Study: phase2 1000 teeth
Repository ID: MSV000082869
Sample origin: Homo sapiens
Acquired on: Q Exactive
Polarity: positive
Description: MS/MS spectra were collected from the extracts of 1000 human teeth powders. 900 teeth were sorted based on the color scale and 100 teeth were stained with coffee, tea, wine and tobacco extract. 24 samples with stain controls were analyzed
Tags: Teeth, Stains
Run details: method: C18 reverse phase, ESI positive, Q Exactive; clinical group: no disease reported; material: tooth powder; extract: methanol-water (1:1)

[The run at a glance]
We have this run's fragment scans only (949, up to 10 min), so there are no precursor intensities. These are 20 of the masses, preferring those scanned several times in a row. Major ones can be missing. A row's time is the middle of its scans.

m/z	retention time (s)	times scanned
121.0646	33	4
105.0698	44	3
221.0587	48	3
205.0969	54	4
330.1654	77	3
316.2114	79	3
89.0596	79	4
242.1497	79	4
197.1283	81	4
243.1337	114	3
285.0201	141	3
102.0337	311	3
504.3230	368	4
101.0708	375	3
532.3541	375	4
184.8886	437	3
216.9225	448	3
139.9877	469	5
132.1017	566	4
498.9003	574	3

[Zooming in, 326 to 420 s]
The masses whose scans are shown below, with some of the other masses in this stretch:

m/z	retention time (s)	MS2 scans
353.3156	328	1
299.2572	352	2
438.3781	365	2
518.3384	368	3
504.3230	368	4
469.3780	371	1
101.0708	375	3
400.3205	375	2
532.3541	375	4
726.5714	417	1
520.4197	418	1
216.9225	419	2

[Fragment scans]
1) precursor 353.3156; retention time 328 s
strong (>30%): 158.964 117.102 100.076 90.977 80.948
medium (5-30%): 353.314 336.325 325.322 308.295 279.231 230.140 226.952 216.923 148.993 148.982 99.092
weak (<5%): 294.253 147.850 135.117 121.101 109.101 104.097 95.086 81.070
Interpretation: Mass differences fit CO to 325.322, CH3NO to 308.295. By mass alone: 117.102 C5H13N2O+, 100.076 C5H10NO+, 99.092 C5H11N2+.

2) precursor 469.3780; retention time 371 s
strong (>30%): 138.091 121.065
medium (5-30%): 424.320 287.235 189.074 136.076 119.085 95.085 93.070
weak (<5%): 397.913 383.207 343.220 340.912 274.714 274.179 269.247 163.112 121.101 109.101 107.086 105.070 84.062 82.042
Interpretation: C30H49N2O2+; most likely C30H45NO2 as [M+NH4]+. No structure assigned. (p = 0.80). Class: Phenols.
Peak formulas, by exact mass:
93.070: C7H9+
95.085: C7H11+
105.070: C8H9+
107.086: C8H11+
119.085: C9H11+
121.065: C8H9O+
121.101: C9H13+
136.076: C8H10NO+
138.091: C8H12NO+
163.112: C11H15O+
424.320: C28H42NO2+

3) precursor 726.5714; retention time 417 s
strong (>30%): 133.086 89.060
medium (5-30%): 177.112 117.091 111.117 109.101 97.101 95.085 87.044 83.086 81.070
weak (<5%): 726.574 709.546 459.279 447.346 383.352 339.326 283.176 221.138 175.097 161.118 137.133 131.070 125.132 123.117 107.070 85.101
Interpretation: Tentatively CCCCCCCCC=CCCCCCCCCOCCOCCOCCOCCOCCOCCOCCOCCOCCOCCO or a related isomer (C38H76O11, [M+NH4]+). (p = 0.62).
Peak formulas, by exact mass:
81.070: C6H9+
83.086: C6H11+
85.101: C6H13+
87.044: C4H7O2+
95.085: C7H11+
97.101: C7H13+
109.101: C8H13+
111.117: C8H15+
117.091: C6H13O2+
125.132: C9H17+
726.574: C38H80NO11+ (precursor)

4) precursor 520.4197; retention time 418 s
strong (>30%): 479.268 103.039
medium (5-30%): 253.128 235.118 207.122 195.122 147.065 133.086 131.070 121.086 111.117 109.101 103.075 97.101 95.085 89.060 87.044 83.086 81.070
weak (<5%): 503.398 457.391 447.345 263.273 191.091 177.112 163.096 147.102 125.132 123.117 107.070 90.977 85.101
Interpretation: C28H58NO7+; most likely C28H54O7 as [M+NH4]+. No structure assigned. (p = 0.95).
Peak formulas, by exact mass:
81.070: C6H9+
83.086: C6H11+
87.044: C4H7O2+
95.085: C7H11+
97.101: C7H13+
103.039: C4H7O3+
103.075: C5H11O2+
109.101: C8H13+
111.117: C8H15+
121.086: C5H13O3+
131.070: C6H11O3+
147.065: C6H11O4+
195.122: C8H19O5+
207.122: C9H19O5+
235.118: C10H19O6+
253.128: C10H21O7+

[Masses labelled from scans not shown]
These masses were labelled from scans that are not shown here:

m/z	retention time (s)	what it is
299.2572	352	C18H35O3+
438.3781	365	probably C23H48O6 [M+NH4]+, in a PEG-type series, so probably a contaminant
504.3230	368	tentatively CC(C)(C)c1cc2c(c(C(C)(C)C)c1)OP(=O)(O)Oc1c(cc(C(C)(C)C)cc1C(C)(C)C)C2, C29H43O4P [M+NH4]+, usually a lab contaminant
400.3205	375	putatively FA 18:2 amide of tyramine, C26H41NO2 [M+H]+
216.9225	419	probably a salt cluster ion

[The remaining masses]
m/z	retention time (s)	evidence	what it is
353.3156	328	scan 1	unknown
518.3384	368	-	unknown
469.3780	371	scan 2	probably C30H45NO2 [M+NH4]+
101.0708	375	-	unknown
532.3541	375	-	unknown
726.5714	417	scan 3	tentatively CCCCCCCCC=CCCCCCCCCOCCOCCOCCOCCOCCOCCOCCOCCOCCOCCO or an isomer, C38H76O11 [M+NH4]+, usually a lab contaminant
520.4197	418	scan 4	probably C28H54O7 [M+NH4]+